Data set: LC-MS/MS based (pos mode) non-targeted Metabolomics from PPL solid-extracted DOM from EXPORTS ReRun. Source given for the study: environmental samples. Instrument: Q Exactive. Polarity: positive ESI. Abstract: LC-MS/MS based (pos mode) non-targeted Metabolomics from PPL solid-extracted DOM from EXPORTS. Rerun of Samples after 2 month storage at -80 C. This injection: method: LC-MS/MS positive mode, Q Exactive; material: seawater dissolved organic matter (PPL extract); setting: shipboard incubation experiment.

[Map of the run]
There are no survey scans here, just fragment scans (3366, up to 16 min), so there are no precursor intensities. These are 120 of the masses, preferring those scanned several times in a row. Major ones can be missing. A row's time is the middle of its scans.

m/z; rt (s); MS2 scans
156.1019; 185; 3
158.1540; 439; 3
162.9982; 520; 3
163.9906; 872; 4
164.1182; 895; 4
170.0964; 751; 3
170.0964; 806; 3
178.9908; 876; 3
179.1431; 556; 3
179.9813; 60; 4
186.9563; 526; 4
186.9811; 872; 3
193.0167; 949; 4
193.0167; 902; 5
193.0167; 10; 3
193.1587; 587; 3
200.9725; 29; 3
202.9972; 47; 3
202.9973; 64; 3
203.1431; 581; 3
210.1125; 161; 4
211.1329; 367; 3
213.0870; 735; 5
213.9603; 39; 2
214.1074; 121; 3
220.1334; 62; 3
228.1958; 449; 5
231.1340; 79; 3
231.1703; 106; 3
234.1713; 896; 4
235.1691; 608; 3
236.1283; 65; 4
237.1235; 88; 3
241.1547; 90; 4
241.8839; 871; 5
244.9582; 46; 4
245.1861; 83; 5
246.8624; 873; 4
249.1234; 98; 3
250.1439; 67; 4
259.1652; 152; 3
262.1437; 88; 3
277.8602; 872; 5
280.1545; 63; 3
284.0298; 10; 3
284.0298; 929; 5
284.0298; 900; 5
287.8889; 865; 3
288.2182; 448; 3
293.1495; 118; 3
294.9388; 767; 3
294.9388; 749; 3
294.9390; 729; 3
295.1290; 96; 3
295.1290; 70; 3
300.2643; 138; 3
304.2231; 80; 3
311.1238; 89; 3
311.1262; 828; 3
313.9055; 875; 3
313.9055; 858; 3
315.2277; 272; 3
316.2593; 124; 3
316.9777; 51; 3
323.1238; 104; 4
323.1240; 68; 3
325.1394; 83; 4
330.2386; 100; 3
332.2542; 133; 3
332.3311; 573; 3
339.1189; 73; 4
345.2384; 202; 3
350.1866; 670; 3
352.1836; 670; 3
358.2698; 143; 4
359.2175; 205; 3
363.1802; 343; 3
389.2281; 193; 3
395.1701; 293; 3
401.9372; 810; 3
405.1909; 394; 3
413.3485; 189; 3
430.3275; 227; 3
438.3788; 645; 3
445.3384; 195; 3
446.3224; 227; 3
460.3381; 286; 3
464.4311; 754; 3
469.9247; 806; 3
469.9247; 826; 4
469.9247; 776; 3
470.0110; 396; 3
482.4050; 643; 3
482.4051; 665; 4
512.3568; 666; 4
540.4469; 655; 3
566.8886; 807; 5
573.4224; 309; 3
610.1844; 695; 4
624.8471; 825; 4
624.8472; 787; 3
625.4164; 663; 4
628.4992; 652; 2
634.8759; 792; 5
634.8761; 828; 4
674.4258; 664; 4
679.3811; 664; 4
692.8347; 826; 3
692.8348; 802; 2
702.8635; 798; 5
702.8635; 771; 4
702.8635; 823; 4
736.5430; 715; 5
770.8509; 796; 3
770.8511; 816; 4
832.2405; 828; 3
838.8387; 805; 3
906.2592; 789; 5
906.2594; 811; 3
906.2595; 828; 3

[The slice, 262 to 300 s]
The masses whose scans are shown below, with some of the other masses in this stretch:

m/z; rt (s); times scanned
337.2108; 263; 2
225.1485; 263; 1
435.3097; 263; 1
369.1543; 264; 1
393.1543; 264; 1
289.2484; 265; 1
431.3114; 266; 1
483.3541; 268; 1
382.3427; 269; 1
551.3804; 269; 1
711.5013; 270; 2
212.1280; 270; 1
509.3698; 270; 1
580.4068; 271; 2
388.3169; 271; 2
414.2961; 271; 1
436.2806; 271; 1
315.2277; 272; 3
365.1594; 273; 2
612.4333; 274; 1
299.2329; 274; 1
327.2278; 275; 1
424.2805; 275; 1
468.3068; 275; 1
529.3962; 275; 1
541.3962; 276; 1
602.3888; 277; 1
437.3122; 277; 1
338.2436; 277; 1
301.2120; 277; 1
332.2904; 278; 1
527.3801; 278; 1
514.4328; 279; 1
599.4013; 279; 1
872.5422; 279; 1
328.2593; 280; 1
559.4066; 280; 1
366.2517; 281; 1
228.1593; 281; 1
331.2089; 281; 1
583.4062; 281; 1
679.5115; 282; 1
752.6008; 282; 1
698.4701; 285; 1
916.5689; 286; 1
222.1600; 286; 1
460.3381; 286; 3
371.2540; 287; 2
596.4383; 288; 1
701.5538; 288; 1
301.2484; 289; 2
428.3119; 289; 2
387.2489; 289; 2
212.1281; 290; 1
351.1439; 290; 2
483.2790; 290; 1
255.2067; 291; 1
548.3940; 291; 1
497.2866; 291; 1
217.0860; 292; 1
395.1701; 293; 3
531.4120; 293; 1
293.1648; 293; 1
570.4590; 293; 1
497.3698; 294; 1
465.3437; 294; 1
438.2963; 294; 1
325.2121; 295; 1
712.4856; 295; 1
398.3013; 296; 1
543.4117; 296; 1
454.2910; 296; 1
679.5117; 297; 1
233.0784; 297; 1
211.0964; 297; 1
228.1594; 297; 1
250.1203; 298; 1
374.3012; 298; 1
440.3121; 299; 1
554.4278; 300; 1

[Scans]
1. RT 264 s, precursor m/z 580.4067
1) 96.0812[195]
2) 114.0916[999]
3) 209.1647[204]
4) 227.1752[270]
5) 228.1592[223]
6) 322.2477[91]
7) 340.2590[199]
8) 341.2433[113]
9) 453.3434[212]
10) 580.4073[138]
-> Ion formula probably C30H54N5O6+. Another ion of the same compound would help confirm this. Estimated probability 0.70.
Assigned peaks: 580.4073: C30H54N5O6+ (precursor) | 453.3434: C24H45N4O4+ | 228.1592: C12H22NO3+ | 227.1752: C12H23N2O2+ | 209.1647: C12H21N2O+ | 114.0916: C6H12NO+ | 96.0812: C6H10N+

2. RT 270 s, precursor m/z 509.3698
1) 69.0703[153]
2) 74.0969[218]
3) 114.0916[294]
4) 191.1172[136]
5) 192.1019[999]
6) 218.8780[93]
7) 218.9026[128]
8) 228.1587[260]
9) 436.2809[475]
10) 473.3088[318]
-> Ion formula probably C27H49N4O5+. Another ion of the same compound would help confirm this. Estimated probability 0.67.
Assigned peaks: 436.2809: C23H38N3O5+ (C4H11N lost) | 192.1019: C11H14NO2+ | 114.0916: C6H12NO+ | 74.0969: C4H12N+ | 69.0703: C5H9+

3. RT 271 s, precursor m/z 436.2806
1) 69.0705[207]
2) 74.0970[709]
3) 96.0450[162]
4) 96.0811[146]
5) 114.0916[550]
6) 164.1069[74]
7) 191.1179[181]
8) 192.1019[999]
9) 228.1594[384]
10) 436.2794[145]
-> Composition C23H38N3O5+; not identified further. Estimated probability 0.98. Class: Fatty Acyls.
Assigned peaks: 436.2794: C23H38N3O5+ (precursor) | 228.1594: C12H22NO3+ | 192.1019: C11H14NO2+ | 191.1179: C11H15N2O+ | 164.1069: C10H14NO+ | 114.0916: C6H12NO+ | 96.0811: C6H10N+ | 96.0450: C5H6NO+ | 74.0970: C4H12N+ | 69.0705: C5H9+

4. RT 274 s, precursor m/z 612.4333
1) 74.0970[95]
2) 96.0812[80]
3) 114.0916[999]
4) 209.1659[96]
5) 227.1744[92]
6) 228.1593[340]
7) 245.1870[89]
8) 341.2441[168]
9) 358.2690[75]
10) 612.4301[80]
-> Ion C31H58N5O7+, likely [M+H]+ of C31H57N5O7; structure open. This scan alone may not settle the call. Estimated probability 0.85.
Assigned peaks: 612.4301: C31H58N5O7+ (precursor) | 341.2441: C18H33N2O4+ | 245.1870: C12H25N2O3+ | 228.1593: C12H22NO3+ | 209.1659: C12H21N2O+ | 114.0916: C6H12NO+ | 96.0812: C6H10N+ | 74.0970: C4H12N+

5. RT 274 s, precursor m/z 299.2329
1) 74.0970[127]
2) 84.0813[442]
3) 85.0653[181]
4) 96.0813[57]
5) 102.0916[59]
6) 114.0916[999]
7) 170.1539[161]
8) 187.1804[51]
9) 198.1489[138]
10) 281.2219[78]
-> Ion C16H31N2O3+, likely [M+H]+ of C16H30N2O3; structure open. Estimated probability 0.96.
Assigned peaks: 198.1489: C11H20NO2+ | 187.1804: C10H23N2O+ | 170.1539: C10H20NO+ | 114.0916: C6H12NO+ | 102.0916: C5H12NO+ | 96.0813: C6H10N+ | 85.0653: C5H9O+ | 84.0813: C5H10N+ | 74.0970: C4H12N+

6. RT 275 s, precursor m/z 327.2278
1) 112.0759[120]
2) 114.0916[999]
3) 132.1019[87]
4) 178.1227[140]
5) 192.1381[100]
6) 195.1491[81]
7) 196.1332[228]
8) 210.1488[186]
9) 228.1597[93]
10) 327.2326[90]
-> Composition C17H31N2O4+; not identified further. Estimated probability 0.97.
Assigned peaks: 228.1597: C12H22NO3+ (C5H9NO lost) | 210.1488: C12H20NO2+ | 196.1332: C11H18NO2+ | 195.1491: C11H19N2O+ | 192.1381: C12H18NO+ | 178.1227: C11H16NO+ | 132.1019: C6H14NO2+ | 114.0916: C6H12NO+ | 112.0759: C6H10NO+

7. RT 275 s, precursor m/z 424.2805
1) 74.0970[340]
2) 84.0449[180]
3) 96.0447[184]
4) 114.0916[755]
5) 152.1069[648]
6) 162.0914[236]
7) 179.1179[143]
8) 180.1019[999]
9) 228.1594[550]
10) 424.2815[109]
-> Composition C22H38N3O5+; not identified further. Estimated probability 0.96.
Assigned peaks: 424.2815: C22H38N3O5+ (precursor) | 228.1594: C12H22NO3+ | 180.1019: C10H14NO2+ | 179.1179: C10H15N2O+ | 162.0914: C10H12NO+ | 152.1069: C9H14NO+ | 114.0916: C6H12NO+ | 96.0447: C5H6NO+ | 84.0449: C4H6NO+ | 74.0970: C4H12N+

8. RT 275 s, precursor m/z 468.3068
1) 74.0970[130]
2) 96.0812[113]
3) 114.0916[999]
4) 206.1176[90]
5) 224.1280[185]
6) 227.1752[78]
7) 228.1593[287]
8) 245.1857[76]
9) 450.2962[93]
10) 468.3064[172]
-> Composition C24H42N3O6+; not identified further. Estimated probability 0.97.
Assigned peaks: 468.3064: C24H42N3O6+ (precursor) | 450.2962: C24H40N3O5+ (H2O lost) | 245.1857: C12H25N2O3+ | 228.1593: C12H22NO3+ | 227.1752: C12H23N2O2+ | 224.1280: C12H18NO3+ | 206.1176: C12H16NO2+ | 114.0916: C6H12NO+ | 96.0812: C6H10N+ | 74.0970: C4H12N+

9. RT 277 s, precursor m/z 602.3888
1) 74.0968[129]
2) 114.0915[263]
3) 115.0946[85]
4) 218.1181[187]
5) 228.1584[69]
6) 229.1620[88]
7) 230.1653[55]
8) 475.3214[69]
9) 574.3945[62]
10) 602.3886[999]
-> Losses from the precursor: CO to 574.3945. Low-mass fragments fit 114.0915 C6H12NO+, 74.0968 C4H12N+. Formula: undetermined. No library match.

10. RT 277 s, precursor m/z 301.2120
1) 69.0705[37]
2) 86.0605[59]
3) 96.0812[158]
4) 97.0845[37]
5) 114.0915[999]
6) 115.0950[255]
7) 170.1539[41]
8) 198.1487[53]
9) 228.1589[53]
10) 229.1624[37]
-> Ion C15H29N2O4+, likely [M+H]+ of C15H28N2O4; structure open. Estimated probability 0.83.
Assigned peaks: 198.1487: C11H20NO2+ | 170.1539: C10H20NO+ | 114.0915: C6H12NO+ | 96.0812: C6H10N+ | 86.0605: C4H8NO+

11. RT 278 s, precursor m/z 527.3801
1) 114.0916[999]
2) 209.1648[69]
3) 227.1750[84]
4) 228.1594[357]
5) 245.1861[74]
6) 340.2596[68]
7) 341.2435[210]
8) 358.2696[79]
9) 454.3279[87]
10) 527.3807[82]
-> Ion C27H51N4O6+, likely [M+H]+ of C27H50N4O6; structure open. Estimated probability 0.98. Class: Fatty Acyls.
Assigned peaks: 527.3807: C27H51N4O6+ (precursor) | 454.3279: C24H44N3O5+ (C3H7NO lost) | 341.2435: C18H33N2O4+ | 340.2596: C18H34N3O3+ | 245.1861: C12H25N2O3+ | 228.1594: C12H22NO3+ | 227.1750: C12H23N2O2+ | 209.1648: C12H21N2O+ | 114.0916: C6H12NO+
Structure candidates for C27H50N4O6 [M+H]+, most likely first: CCC(=O)NCCCCCC(=O)NCCCCCC(=O)NCCCCCC(=O)NCCCCCC(=O)O (in silico) (0.22) | something else (0.78)

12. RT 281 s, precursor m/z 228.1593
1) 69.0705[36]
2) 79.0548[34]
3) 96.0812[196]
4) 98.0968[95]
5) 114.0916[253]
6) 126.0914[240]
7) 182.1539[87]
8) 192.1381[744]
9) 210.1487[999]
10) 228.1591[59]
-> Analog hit: swainsonine | OC1CN2CCCC(O)C2C1O | [M+H]+ | delta +54.0470 | +C4H6. So [M+H]+ of C12H21NO3. The formula is firmer than the structure.
Assigned peaks: 228.1591: C12H22NO3+ (precursor) | 210.1487: C12H20NO2+ (H2O lost) | 192.1381: C12H18NO+ (2 H2O lost) | 182.1539: C11H20NO+ (CH2O2 lost) | 114.0916: C6H12NO+ | 96.0812: C6H10N+ | 79.0548: C6H7+ | 69.0705: C5H9+

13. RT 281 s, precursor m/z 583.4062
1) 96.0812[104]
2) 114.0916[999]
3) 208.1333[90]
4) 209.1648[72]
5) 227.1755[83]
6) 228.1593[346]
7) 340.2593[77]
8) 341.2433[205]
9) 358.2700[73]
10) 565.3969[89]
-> Ion C30H55N4O7+, likely [M+H]+ of C30H54N4O7; structure open. Estimated probability 0.79.
Assigned peaks: 565.3969: C30H53N4O6+ (H2O lost) | 358.2700: C18H36N3O4+ | 341.2433: C18H33N2O4+ | 340.2593: C18H34N3O3+ | 228.1593: C12H22NO3+ | 227.1755: C12H23N2O2+ | 209.1648: C12H21N2O+ | 208.1333: C12H18NO2+ | 114.0916: C6H12NO+ | 96.0812: C6H10N+

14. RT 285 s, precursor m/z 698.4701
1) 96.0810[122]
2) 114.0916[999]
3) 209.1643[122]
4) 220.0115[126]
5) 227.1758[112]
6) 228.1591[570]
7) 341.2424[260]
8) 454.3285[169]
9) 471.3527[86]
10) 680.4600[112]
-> Losses from the precursor: H2O to 680.4600. Low-mass fragments fit 114.0916 C6H12NO+, 96.0810 C6H10N+. Formula: undetermined. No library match.

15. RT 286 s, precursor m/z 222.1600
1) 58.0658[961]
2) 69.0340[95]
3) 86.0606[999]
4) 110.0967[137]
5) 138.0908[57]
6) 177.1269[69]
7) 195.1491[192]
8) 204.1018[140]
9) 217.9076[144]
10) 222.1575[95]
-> Composition C12H20N3O+; not identified further. Estimated probability 0.96.
Assigned peaks: 195.1491: C11H19N2O+ (HCN lost) | 138.0908: C8H12NO+ (C4H8N2 lost) | 110.0967: C7H12N+ | 86.0606: C4H8NO+ | 69.0340: C4H5O+ | 58.0658: C3H8N+

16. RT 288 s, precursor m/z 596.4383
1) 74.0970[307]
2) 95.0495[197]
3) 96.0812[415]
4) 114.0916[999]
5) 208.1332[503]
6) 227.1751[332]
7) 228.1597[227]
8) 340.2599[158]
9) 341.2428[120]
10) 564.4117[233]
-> Low-mass fragments fit 114.0916 C6H12NO+, 96.0812 C6H10N+, 95.0495 C6H7O+, 74.0970 C4H12N+. Formula: undetermined. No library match.

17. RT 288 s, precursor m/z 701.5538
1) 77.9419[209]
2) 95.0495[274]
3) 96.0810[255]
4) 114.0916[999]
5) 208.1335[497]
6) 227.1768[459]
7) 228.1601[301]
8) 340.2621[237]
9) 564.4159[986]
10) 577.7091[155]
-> Low-mass fragments fit 114.0916 C6H12NO+, 96.0810 C6H10N+, 95.0495 C6H7O+. Formula: undetermined. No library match.

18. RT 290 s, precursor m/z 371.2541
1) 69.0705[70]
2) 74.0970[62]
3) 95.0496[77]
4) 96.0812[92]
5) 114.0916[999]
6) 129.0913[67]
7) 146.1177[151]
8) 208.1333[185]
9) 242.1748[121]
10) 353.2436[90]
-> Ion C19H35N2O5+, likely [M+H]+ of C19H34N2O5; structure open. Estimated probability 0.89. Class: Fatty Acyls.
Assigned peaks: 353.2436: C19H33N2O4+ (H2O lost) | 242.1748: C13H24NO3+ | 208.1333: C12H18NO2+ | 146.1177: C7H16NO2+ | 129.0913: C7H13O2+ | 114.0916: C6H12NO+ | 96.0812: C6H10N+ | 95.0496: C6H7O+ | 74.0970: C4H12N+ | 69.0705: C5H9+

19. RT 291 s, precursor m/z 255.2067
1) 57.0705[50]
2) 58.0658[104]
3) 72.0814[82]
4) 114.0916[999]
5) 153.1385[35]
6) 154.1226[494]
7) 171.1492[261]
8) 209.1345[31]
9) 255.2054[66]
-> Composition C14H27N2O2+; not identified further. Estimated probability 1.00. Class: Fatty Acyls.
Assigned peaks: 255.2054: C14H27N2O2+ (precursor) | 171.1492: C9H19N2O+ (C5H8O lost) | 154.1226: C9H16NO+ | 114.0916: C6H12NO+ | 72.0814: C4H10N+ | 58.0658: C3H8N+ | 57.0705: C4H9+

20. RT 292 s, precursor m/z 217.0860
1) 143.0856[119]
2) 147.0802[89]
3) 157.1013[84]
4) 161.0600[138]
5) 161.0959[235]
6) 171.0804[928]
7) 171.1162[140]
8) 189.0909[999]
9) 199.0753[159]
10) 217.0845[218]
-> Composition C13H13O3+; not identified further. Estimated probability 1.00.
Assigned peaks: 217.0845: C13H13O3+ (precursor) | 199.0753: C13H11O2+ (H2O lost) | 189.0909: C12H13O2+ (CO lost) | 171.0804: C12H11O+ (CH2O2 lost) | 161.0959: C11H13O+ (C2O2 lost) | 161.0600: C10H9O2+ (C3H4O lost) | 147.0802: C10H11O+ (C3H2O2 lost) | 143.0856: C11H11+ (C2H2O3 lost)

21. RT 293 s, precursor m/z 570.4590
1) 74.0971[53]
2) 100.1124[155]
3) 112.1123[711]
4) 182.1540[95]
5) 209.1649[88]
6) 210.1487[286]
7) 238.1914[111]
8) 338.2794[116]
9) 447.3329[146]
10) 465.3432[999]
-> Low-mass fragments fit 112.1123 C7H14N+, 100.1124 C6H14N+. Formula: undetermined. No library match.

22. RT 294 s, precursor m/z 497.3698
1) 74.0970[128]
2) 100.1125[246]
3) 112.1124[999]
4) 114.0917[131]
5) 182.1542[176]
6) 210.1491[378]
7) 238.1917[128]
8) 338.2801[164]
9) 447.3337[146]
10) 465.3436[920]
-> Ion formula probably C26H49N4O5+. Estimated probability 0.71.
Assigned peaks: 465.3436: C25H45N4O4+ (CH4O lost) | 447.3337: C25H43N4O3+ | 338.2801: C19H36N3O2+ | 238.1917: C13H24N3O+ | 210.1491: C12H20NO2+ | 182.1542: C11H20NO+ | 114.0917: C6H12NO+ | 112.1124: C7H14N+ | 100.1125: C6H14N+ | 74.0970: C4H12N+

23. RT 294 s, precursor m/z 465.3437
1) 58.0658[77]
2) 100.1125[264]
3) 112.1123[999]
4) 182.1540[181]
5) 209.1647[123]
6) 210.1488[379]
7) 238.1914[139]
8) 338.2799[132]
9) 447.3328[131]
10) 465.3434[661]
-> Composition C25H45N4O4+; not identified further. Estimated probability 0.97.
Assigned peaks: 465.3434: C25H45N4O4+ (precursor) | 447.3328: C25H43N4O3+ (H2O lost) | 238.1914: C13H24N3O+ | 210.1488: C12H20NO2+ | 209.1647: C12H21N2O+ | 182.1540: C11H20NO+ | 112.1123: C7H14N+ | 100.1125: C6H14N+ | 58.0658: C3H8N+

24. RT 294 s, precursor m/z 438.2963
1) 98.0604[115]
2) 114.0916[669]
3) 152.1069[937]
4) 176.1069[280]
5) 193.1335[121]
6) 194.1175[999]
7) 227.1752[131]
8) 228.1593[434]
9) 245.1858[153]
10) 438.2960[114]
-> Composition C23H40N3O5+; not identified further. Estimated probability 0.97.
Assigned peaks: 438.2960: C23H40N3O5+ (precursor) | 245.1858: C12H25N2O3+ | 228.1593: C12H22NO3+ | 227.1752: C12H23N2O2+ | 194.1175: C11H16NO2+ | 193.1335: C11H17N2O+ | 176.1069: C11H14NO+ | 152.1069: C9H14NO+ | 114.0916: C6H12NO+ | 98.0604: C5H8NO+

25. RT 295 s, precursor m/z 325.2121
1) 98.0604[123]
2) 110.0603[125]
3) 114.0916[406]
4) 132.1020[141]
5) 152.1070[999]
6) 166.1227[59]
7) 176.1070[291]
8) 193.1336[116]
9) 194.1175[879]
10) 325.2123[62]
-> Composition C17H29N2O4+; not identified further. Estimated probability 0.99.
Assigned peaks: 325.2123: C17H29N2O4+ (precursor) | 194.1175: C11H16NO2+ | 193.1336: C11H17N2O+ | 176.1070: C11H14NO+ | 166.1227: C10H16NO+ | 152.1070: C9H14NO+ | 132.1020: C6H14NO2+ | 114.0916: C6H12NO+ | 110.0603: C6H8NO+ | 98.0604: C5H8NO+

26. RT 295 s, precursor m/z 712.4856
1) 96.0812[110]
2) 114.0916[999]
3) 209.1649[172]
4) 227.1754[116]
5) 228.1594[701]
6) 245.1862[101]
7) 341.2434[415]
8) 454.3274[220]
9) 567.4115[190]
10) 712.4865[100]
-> [M+H]+ of C36H65N5O9, probably O=C(O)CCCCCNC(=O)CCCCCNC(=O)CCCCCNC(=O)CCCCCNC(=O)CCCCCNC(=O)CCCCC(=O)O. Estimated probability 0.71.
Assigned peaks: 712.4865: C36H66N5O9+ (precursor) | 567.4115: C30H55N4O6+ | 454.3274: C24H44N3O5+ (*CCCCCC(=O)NCCCCCC(=O)NCCCCCC(=O)NCCCCCC(=O)O) | 341.2434: C18H33N2O4+ (*CCCCCC(=O)NCCCCCC(=O)NCCCCCC(=O)O) | 245.1862: C12H25N2O3+ (*NCCCCCC(=O)NCCCCCC(=O)O) | 228.1594: C12H22NO3+ (*CCCCCC(=O)NCCCCCC(=O)O) | 227.1754: C12H23N2O2+ | 209.1649: C12H21N2O+ | 114.0916: C6H12NO+ | 96.0812: C6H10N+
Structure candidates for C36H65N5O9 [M+H]+, most likely first: O=C(O)CCCCCNC(=O)CCCCCNC(=O)CCCCCNC(=O)CCCCCNC(=O)CCCCCNC(=O)CCCCC(=O)O (0.71) | something else (0.29)

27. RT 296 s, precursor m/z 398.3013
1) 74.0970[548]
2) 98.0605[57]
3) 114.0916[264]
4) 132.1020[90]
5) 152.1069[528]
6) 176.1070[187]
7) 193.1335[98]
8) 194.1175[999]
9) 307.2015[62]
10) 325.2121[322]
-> Ion formula probably C21H40N3O4+. Estimated probability 0.55.
Assigned peaks: 325.2121: C17H29N2O4+ (C4H11N lost) | 194.1175: C11H16NO2+ | 193.1335: C11H17N2O+ | 176.1070: C11H14NO+ | 152.1069: C9H14NO+ | 132.1020: C6H14NO2+ | 114.0916: C6H12NO+ | 98.0605: C5H8NO+ | 74.0970: C4H12N+

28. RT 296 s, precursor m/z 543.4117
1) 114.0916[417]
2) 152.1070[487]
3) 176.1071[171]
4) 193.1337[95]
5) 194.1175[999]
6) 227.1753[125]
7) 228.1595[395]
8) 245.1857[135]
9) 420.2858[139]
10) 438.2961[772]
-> Low-mass fragments fit 152.1070 C9H14NO+, 114.0916 C6H12NO+. Candidate ion formulas, none certain: C28H55N4O6+ 0.08. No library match.

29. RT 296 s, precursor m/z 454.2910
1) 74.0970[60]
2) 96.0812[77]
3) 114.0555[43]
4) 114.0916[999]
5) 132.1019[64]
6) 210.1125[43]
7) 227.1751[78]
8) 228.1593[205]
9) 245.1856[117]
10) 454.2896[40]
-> Ion formula probably C23H40N3O6+. Estimated probability 0.78.
Assigned peaks: 454.2896: C23H40N3O6+ (precursor) | 245.1856: C12H25N2O3+ | 228.1593: C12H22NO3+ | 227.1751: C12H23N2O2+ | 210.1125: C11H16NO3+ | 132.1019: C6H14NO2+ | 114.0916: C6H12NO+ | 114.0555: C5H8NO2+ | 96.0812: C6H10N+ | 74.0970: C4H12N+

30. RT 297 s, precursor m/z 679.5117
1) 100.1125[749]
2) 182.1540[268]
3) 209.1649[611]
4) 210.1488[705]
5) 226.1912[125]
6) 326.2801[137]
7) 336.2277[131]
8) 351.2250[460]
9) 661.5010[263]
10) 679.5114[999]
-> Tentatively O=C1CCCCC(=O)NCCCCCCNC(=O)CCCCC(=O)NCCCCCCNC(=O)CCCCC(=O)NCCCCCCN1 or a related isomer (C36H66N6O6, [M+H]+). Estimated probability 0.51. Class: Lactams.
Assigned peaks: 679.5114: C36H67N6O6+ (precursor) | 661.5010: C36H65N6O5+ (H2O lost) | 351.2250: C14H31N4O6+ | 336.2277: C16H28N6O2+• | 326.2801: C18H36N3O2+ | 226.1912: C12H24N3O+ | 210.1488: C12H20NO2+ | 209.1649: C12H21N2O+ | 182.1540: C11H20NO+ | 100.1125: C6H14N+
Structure candidates for C36H66N6O6 [M+H]+, most likely first: O=C1CCCCC(=O)NCCCCCCNC(=O)CCCCC(=O)NCCCCCCNC(=O)CCCCC(=O)NCCCCCCN1 (0.35) | something else (0.65)

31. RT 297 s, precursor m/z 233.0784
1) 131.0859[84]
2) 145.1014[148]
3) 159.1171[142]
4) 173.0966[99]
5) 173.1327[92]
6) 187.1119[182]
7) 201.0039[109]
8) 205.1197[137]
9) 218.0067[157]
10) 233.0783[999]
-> Ion formula probably C11H14NaO4+.

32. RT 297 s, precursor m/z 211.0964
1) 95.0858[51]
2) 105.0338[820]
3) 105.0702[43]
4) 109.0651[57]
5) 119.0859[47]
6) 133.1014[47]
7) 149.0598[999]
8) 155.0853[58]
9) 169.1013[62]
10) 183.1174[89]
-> Tentatively 2-(2-Hydroxyethoxy)ethyl benzoate, O=C(OCCOCCO)c1ccccc1 (C11H14O4, [M+H]+). Estimated probability 0.53. Class: Benzene and substituted derivatives.
Assigned peaks: 149.0598: C9H9O2+ (C2H6O2 lost) | 133.1014: C10H13+ (CH2O4 lost) | 119.0859: C9H11+ (C2H4O4 lost) | 109.0651: C7H9O+ | 105.0702: C8H9+ | 105.0338: C7H5O+ | 95.0858: C7H11+
Structure candidates for C11H14O4 [M+H]+, most likely first: 2-(2-Hydroxyethoxy)ethyl benzoate, O=C(OCCOCCO)c1ccccc1 (0.53) | something else (0.47)

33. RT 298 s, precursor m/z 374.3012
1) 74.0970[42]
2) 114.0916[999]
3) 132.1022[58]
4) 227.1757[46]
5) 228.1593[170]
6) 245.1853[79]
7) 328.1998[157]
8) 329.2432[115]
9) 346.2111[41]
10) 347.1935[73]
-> Losses from the precursor: C2H7N to 329.2432. Low-mass fragments fit 132.1022 C6H14NO2+, 114.0916 C6H12NO+. Formula: undetermined. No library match.

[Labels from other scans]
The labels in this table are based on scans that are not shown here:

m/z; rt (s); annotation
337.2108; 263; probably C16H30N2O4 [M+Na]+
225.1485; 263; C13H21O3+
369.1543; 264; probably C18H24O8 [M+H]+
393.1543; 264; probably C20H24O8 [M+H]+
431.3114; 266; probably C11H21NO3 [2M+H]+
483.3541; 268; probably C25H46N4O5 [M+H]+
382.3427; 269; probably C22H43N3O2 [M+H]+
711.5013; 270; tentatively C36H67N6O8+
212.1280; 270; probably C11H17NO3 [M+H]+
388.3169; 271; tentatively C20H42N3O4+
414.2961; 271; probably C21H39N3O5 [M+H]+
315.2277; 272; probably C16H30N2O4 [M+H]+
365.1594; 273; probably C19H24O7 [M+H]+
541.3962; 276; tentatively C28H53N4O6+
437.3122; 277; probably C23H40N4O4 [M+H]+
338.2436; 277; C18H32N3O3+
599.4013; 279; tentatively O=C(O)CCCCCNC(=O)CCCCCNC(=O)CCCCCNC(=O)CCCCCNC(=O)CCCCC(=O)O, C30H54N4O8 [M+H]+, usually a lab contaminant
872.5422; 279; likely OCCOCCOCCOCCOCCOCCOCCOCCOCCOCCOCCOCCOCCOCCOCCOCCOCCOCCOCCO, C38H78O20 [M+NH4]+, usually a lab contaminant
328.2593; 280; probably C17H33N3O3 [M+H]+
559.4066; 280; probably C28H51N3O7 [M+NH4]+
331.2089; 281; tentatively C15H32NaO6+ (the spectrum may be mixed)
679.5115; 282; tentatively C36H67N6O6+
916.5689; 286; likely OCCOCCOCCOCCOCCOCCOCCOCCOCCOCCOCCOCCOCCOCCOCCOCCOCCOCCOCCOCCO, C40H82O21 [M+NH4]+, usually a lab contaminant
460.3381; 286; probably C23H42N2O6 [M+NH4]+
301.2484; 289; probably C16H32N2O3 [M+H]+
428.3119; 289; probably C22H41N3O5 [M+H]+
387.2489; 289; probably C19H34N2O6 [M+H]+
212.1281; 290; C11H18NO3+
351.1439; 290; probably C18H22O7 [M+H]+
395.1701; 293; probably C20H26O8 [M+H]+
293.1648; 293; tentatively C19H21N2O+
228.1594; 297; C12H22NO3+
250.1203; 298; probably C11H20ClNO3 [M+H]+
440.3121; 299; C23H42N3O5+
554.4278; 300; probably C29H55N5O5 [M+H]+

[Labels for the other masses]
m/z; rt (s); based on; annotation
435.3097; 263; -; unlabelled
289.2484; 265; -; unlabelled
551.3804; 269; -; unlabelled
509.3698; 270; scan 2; tentatively C27H49N4O5+
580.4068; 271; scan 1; tentatively C30H54N5O6+
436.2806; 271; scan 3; C23H38N3O5+
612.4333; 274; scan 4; probably C31H57N5O7 [M+H]+
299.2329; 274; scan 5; probably C16H30N2O3 [M+H]+
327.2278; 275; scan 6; C17H31N2O4+
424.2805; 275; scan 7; C22H38N3O5+
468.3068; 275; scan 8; C24H42N3O6+
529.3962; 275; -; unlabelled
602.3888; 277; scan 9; unlabelled
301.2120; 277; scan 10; probably C15H28N2O4 [M+H]+
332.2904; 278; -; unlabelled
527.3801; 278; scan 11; probably C27H50N4O6 [M+H]+
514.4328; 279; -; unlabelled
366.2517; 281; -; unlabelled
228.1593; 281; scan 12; probably C12H21NO3 [M+H]+
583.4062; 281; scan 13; probably C30H54N4O7 [M+H]+
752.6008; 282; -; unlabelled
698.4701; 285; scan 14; unlabelled
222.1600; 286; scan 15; C12H20N3O+
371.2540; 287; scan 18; probably C19H34N2O5 [M+H]+
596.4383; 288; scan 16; unlabelled
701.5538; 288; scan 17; unlabelled
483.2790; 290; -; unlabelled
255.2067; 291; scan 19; C14H27N2O2+
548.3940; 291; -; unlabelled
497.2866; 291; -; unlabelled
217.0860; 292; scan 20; C13H13O3+
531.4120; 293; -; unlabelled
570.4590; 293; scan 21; unlabelled
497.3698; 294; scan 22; tentatively C26H49N4O5+
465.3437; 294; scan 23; C25H45N4O4+
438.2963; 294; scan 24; C23H40N3O5+
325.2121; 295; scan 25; C17H29N2O4+
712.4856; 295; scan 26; likely O=C(O)CCCCCNC(=O)CCCCCNC(=O)CCCCCNC(=O)CCCCCNC(=O)CCCCCNC(=O)CCCCC(=O)O, C36H65N5O9 [M+H]+, usually a lab contaminant
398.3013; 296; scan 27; tentatively C21H40N3O4+
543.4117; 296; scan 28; unlabelled
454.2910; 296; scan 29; tentatively C23H40N3O6+
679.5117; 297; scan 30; tentatively O=C1CCCCC(=O)NCCCCCCNC(=O)CCCCC(=O)NCCCCCCNC(=O)CCCCC(=O)NCCCCCCN1 or an isomer, C36H66N6O6 [M+H]+, usually a lab contaminant
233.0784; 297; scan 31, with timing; probably [M+Na]+ of the molecule that gives 211.0964 (tentatively 2-(2-Hydroxyethoxy)ethyl benzoate), usually a lab contaminant
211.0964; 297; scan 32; tentatively 2-(2-Hydroxyethoxy)ethyl benzoate, C11H14O4 [M+H]+, usually a lab contaminant
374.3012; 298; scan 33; unlabelled

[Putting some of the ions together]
- At 297 s, 2 masses probably come from one molecule, tentatively 2-(2-Hydroxyethoxy)ethyl benzoate (C11H14O4), usually a lab contaminant: 211.0964 [M+H]+ and 233.0784 [M+Na]+.